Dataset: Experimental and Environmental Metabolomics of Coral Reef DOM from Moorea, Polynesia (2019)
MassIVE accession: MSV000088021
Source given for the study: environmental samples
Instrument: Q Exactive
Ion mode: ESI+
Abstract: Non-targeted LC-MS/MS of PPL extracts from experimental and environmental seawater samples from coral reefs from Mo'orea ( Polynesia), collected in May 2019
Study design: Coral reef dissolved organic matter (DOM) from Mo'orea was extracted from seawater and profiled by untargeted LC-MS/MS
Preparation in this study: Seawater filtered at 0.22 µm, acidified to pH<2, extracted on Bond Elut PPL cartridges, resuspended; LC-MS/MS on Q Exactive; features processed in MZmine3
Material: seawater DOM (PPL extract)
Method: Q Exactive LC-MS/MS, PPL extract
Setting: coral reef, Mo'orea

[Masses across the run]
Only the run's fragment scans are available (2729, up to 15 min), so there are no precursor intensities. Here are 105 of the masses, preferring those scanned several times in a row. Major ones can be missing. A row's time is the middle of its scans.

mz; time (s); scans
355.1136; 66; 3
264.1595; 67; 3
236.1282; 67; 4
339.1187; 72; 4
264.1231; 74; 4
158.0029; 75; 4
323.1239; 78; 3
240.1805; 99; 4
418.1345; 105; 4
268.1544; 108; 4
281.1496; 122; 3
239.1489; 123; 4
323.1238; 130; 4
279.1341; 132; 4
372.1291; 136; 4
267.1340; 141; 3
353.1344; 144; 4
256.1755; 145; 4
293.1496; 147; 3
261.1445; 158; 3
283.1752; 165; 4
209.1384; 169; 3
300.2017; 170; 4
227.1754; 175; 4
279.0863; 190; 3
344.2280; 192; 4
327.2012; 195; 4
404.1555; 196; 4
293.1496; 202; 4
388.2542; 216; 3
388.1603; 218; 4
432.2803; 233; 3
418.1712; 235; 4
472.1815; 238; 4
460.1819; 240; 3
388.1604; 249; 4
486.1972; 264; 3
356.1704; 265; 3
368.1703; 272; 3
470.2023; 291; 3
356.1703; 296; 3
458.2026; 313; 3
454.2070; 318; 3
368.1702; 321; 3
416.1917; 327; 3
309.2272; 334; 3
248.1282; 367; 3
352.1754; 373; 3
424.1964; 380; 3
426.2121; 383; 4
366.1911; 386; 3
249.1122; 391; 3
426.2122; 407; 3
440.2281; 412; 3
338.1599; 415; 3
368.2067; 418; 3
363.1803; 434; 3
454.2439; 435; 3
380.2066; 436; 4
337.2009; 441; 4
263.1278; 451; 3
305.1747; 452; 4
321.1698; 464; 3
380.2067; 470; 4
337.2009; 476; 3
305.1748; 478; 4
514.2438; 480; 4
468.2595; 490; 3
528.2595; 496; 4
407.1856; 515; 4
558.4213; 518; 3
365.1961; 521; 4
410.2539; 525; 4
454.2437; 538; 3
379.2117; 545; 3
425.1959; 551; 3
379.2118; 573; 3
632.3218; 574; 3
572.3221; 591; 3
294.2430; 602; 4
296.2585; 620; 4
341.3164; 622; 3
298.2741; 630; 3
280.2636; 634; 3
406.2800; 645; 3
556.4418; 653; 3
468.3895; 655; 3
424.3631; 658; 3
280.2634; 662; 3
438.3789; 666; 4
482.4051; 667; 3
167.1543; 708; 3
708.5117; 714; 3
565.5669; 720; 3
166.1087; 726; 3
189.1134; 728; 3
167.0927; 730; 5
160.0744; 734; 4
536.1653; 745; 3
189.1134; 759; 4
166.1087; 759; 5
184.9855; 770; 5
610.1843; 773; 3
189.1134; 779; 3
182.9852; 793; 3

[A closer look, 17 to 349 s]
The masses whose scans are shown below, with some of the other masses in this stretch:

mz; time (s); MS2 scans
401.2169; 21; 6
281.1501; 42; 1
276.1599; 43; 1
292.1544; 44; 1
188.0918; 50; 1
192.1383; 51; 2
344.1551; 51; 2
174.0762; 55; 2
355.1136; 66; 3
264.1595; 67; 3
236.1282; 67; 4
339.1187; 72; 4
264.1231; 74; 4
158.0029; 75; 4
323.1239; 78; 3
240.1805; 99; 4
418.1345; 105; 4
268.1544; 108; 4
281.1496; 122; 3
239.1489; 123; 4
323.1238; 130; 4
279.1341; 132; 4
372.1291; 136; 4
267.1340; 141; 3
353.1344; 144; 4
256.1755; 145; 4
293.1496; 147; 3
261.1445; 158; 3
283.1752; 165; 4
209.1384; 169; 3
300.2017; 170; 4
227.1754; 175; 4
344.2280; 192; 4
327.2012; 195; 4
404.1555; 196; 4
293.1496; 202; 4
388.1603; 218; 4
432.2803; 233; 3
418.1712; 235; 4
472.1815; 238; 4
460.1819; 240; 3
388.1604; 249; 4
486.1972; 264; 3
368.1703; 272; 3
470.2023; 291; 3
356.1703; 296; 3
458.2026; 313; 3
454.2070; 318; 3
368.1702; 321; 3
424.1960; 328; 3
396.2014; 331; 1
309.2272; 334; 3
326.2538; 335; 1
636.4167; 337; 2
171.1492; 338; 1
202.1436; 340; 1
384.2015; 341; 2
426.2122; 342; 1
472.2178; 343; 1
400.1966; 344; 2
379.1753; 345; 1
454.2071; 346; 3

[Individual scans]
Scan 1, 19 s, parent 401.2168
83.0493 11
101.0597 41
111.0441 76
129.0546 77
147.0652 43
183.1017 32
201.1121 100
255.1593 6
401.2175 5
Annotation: Composition C20H33O8+; not identified further. (p = 1.00) Class: Carboxylic acids and derivatives.

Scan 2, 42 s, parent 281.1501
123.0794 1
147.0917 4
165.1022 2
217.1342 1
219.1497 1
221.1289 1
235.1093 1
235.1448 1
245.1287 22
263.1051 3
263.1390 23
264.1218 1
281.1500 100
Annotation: Fragment formulas: 263.1390 C14H19N2O3+, 245.1287 C14H17N2O2+, 147.0917 C9H11N2+. Composition C14H21N2O4+; not identified further. (p = 0.99)

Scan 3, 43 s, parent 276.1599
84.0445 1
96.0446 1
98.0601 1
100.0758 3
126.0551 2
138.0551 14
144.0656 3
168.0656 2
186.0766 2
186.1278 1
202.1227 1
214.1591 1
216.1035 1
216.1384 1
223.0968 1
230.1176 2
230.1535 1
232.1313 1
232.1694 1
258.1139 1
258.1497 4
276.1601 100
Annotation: Fragments: 258.1497 C16H20NO2+, 138.0551 C7H8NO2+. Composition C16H22NO3+; not identified further. (p = 1.00)

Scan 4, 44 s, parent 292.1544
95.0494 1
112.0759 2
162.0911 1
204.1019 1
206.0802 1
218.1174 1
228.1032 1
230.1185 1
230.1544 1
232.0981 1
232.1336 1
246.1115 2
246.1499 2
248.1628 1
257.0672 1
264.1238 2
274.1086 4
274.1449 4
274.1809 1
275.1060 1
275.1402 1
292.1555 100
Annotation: Composition C16H22NO4+; not identified further. (p = 0.97).
Structure candidates for C16H21NO4 [M+H]+, most likely first:
  4-cyano-4-(3,4-dimethoxyphenyl)-5-methylhexanoic acid, COc1ccc(C(C#N)(CCC(=O)O)C(C)C)cc1OC 0.13
  other 0.87

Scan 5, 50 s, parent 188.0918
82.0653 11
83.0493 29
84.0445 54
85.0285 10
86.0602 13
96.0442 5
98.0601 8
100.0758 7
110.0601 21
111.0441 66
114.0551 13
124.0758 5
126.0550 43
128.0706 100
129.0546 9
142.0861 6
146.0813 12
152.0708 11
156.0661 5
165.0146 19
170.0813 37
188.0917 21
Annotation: Composition C8H14NO4+; not identified further. (p = 1.00) Class: Organooxygen compounds.

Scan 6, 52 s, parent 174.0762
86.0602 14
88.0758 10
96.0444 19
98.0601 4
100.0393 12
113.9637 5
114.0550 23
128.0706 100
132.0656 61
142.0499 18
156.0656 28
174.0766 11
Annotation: C7H12NO4+; most likely C7H11NO4 as [M+H]+. No structure assigned. (p = 1.00) Class: Carboxylic acids and derivatives.

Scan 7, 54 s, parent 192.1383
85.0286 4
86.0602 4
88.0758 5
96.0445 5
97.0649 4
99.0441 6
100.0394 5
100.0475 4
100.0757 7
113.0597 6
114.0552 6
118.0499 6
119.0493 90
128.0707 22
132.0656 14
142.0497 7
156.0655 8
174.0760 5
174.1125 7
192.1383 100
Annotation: Peaks explained: 119.0493 C8H7O+, 100.0757 C5H10NO+, 97.0649 C6H9O+, 96.0445 C5H6NO+, 88.0758 C4H10NO+, 86.0602 C4H8NO+. Composition C12H18NO+; not identified further. (p = 1.00)

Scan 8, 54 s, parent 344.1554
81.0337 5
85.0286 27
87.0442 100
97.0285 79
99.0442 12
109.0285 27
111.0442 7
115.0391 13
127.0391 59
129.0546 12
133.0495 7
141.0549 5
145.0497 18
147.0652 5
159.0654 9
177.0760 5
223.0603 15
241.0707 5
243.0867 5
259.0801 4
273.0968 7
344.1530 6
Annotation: Fragment formulas: 127.0391 C6H7O3+, 97.0285 C5H5O2+, 87.0442 C4H7O2+. C12H26NO10+; most likely C12H22O10 as [M+NH4]+. No structure assigned. (p = 1.00) Class: Organooxygen compounds.

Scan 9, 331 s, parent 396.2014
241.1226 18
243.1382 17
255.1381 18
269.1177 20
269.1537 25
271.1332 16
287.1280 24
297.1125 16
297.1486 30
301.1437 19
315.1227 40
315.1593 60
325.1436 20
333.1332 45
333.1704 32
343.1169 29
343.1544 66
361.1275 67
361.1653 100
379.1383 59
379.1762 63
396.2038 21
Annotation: Assigned product ions: 379.1762 C20H27O7+, 361.1653 C20H25O6+, 343.1544 C20H23O5+, 315.1593 C19H23O4+. C20H30NO7+; most likely C20H26O7 as [M+NH4]+. No structure assigned. (p = 0.99)

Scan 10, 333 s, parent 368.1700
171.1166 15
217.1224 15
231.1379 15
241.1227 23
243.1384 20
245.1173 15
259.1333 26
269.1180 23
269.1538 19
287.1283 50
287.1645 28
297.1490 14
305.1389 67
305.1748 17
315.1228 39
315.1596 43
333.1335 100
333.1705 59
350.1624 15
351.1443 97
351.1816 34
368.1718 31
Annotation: Peaks explained: 351.1443 C18H23O7+, 333.1335 C18H21O6+, 305.1389 C17H21O5+, 287.1283 C17H19O4+. Composition C18H26NO7+; not identified further. (p = 1.00)

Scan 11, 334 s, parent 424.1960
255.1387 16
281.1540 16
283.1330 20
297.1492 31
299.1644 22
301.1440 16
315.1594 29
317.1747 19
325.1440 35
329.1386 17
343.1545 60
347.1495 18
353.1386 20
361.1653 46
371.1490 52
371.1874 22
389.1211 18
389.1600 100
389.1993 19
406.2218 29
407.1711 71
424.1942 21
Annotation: Peaks explained: 407.1711 C21H27O8+, 389.1600 C21H25O7+, 343.1545 C20H23O5+. C21H30NO8+; most likely C21H26O8 as [M+NH4]+. No structure assigned. (p = 0.94)

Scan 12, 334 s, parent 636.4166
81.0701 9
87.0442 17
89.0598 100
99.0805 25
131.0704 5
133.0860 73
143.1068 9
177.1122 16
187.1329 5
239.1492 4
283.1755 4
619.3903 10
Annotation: Fragments: 619.3903 C28H59O14+, 177.1122 C8H17O4+, 133.0860 C6H13O3+, 99.0805 C6H11O+, 89.0598 C4H9O2+, 87.0442 C4H7O2+. C28H62NO14+; most likely C28H58O14 as [M+NH4]+. No structure assigned. (p = 0.99)

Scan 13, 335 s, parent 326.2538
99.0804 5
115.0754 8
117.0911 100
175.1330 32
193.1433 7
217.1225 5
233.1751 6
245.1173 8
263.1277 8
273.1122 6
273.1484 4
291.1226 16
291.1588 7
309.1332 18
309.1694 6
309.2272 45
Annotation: C15H36NO6+; most likely C15H32O6 as [M+NH4]+. No structure assigned. (p = 1.00) Class: Organooxygen compounds.

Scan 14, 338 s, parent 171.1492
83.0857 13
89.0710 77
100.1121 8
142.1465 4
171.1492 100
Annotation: C9H19N2O+; most likely C9H18N2O as [M+H]+. No structure assigned. (p = 0.92).
Structure candidates for C9H18N2O [M+H]+, most likely first:
  2-amino-N-cyclohexylpropanamide, CC(N)C(=O)NC1CCCCC1 0.08
  2-(methylamino)-N-(1-methylcyclopentyl)acetamide, CNCC(=O)NC1(C)CCCC1 0.04
  1-Cyclohexyl-3-ethylurea, CCNC(=O)NC1CCCCC1 0.04
  other 0.84

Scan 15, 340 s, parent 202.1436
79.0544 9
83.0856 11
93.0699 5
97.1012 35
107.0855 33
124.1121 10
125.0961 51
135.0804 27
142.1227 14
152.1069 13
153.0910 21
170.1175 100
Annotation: C10H20NO3+; most likely C10H19NO3 as [M+H]+. No structure assigned. (p = 0.99). Class: Fatty Acyls.
Structure candidates for C10H19NO3 [M+H]+, most likely first:
  methyl 9-amino-9-oxononanoate, COC(=O)CCCCCCCC(N)=O 0.42
  10-amino-10-oxodecanoic acid, NC(=O)CCCCCCCCC(=O)O 0.03
  8-amino-3,6-dimethyl-8-oxooctanoic acid, CC(CCC(C)CC(=O)O)CC(N)=O 0.03
  other 0.52

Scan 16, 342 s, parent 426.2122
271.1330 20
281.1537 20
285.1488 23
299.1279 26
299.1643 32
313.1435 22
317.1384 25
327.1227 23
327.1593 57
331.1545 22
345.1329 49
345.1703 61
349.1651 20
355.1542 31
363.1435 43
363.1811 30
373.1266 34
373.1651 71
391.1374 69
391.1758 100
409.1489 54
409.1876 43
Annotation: C21H32NO8+; most likely C21H28O8 as [M+NH4]+. No structure assigned. (p = 0.97)

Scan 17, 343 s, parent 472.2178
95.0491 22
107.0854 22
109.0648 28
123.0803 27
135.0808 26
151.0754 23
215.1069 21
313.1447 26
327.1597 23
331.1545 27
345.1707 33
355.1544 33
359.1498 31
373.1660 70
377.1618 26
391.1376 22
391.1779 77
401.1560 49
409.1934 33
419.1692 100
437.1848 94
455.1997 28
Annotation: Composition C22H34NO10+; not identified further. (p = 0.99)

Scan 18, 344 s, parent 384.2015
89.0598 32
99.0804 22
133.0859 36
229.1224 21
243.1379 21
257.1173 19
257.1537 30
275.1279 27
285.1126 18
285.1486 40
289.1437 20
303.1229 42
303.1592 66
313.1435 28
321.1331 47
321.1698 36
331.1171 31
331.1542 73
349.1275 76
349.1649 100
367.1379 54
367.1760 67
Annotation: Fragments: 367.1760 C19H27O7+, 349.1649 C19H25O6+, 331.1542 C19H23O5+, 321.1331 C17H21O6+, 303.1592 C18H23O4+, 303.1229 C17H19O5+. C19H30NO7+; most likely C19H26O7 as [M+NH4]+. No structure assigned. (p = 0.96)

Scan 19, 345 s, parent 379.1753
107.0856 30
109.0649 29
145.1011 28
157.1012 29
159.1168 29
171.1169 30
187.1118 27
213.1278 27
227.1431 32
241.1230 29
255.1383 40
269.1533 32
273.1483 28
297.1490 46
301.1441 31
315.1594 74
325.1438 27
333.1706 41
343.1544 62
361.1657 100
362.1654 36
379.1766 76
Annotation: Composition C20H27O7+; not identified further. (p = 1.00)

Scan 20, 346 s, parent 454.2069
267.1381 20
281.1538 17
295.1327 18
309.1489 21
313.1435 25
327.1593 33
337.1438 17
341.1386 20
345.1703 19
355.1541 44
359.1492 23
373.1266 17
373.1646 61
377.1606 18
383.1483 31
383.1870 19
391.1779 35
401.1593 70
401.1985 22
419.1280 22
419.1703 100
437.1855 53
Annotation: C22H32NO9+; most likely C22H28O9 as [M+NH4]+. No structure assigned. (p = 0.93) Class: Prenol lipids.

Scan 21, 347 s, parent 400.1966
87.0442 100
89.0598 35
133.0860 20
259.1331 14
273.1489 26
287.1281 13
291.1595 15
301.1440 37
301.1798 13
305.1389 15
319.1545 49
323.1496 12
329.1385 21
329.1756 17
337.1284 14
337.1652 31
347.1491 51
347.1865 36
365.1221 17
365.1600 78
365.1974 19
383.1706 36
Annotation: C19H30NO8+; most likely C19H26O8 as [M+NH4]+. No structure assigned. (p = 0.93)

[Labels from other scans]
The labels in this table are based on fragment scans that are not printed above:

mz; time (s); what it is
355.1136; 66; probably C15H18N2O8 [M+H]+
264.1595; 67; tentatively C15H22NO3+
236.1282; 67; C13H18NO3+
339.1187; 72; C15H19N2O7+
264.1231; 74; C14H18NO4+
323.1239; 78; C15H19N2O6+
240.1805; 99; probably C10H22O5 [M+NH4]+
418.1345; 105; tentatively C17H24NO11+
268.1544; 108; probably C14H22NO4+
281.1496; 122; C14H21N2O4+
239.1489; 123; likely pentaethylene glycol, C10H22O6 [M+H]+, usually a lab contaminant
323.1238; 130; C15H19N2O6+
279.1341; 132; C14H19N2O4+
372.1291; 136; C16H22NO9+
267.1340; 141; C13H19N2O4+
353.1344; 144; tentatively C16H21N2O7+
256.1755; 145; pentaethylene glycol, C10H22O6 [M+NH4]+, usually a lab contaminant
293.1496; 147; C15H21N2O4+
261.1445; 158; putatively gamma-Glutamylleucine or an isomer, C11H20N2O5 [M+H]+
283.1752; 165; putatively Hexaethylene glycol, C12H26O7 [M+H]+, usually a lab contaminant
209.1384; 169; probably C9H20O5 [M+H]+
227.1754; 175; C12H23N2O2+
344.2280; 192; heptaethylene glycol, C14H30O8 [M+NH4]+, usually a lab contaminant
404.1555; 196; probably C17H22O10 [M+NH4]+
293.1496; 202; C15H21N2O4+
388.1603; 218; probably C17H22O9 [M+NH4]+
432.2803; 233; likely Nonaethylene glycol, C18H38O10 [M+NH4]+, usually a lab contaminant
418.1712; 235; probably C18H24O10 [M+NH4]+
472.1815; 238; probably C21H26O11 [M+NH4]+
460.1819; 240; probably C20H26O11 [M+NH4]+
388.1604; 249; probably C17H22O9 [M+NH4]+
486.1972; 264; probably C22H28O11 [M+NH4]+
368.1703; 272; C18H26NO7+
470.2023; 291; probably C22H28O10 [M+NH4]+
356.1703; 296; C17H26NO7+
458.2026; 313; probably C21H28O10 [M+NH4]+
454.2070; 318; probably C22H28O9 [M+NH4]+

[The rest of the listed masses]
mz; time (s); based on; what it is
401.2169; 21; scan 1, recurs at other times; C20H33O8+ (perhaps background, or a peak's tail)
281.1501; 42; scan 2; C14H21N2O4+
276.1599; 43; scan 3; C16H22NO3+
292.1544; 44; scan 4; C16H22NO4+
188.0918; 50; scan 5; C8H14NO4+
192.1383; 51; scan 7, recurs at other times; C12H18NO+ (perhaps background, or a peak's tail)
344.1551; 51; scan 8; probably C12H22O10 [M+NH4]+
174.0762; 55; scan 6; probably C7H11NO4 [M+H]+
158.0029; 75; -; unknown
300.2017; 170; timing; probably [M+NH4]+ of the molecule that gives 283.1752 (putatively Hexaethylene glycol), usually a lab contaminant
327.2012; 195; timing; probably [M+H]+ of the molecule that gives 344.2280 (heptaethylene glycol), usually a lab contaminant
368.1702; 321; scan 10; C18H26NO7+
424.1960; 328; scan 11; probably C21H26O8 [M+NH4]+
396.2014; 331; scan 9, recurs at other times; probably C20H26O7 [M+NH4]+ (perhaps background, or a peak's tail)
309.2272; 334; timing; probably [M+H]+ of the molecule that gives 326.2538 (C15H32O6)
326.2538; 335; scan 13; probably C15H32O6 [M+NH4]+
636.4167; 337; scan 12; probably C28H58O14 [M+NH4]+, in a PEG-type series, so probably a contaminant
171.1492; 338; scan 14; probably C9H18N2O [M+H]+
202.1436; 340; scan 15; probably C10H19NO3 [M+H]+
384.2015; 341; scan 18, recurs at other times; probably C19H26O7 [M+NH4]+ (perhaps background, or a peak's tail)
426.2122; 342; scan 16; probably C21H28O8 [M+NH4]+
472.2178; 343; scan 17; C22H34NO10+
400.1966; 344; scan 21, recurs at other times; probably C19H26O8 [M+NH4]+ (perhaps background, or a peak's tail)
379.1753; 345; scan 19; C20H27O7+
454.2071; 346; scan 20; probably C22H28O9 [M+NH4]+

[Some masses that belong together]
- At 165 s, 2 masses probably come from one molecule, putatively Hexaethylene glycol (C12H26O7), usually a lab contaminant: 283.1752 [M+H]+ and 300.2017 [M+NH4]+.
- At 192 s, 2 masses probably come from one molecule, heptaethylene glycol (C14H30O8), usually a lab contaminant: 344.2280 [M+NH4]+ and 327.2012 [M+H]+.
- At 335 s, 2 masses probably come from one molecule, C15H32O6: 326.2538 [M+NH4]+ and 309.2272 [M+H]+.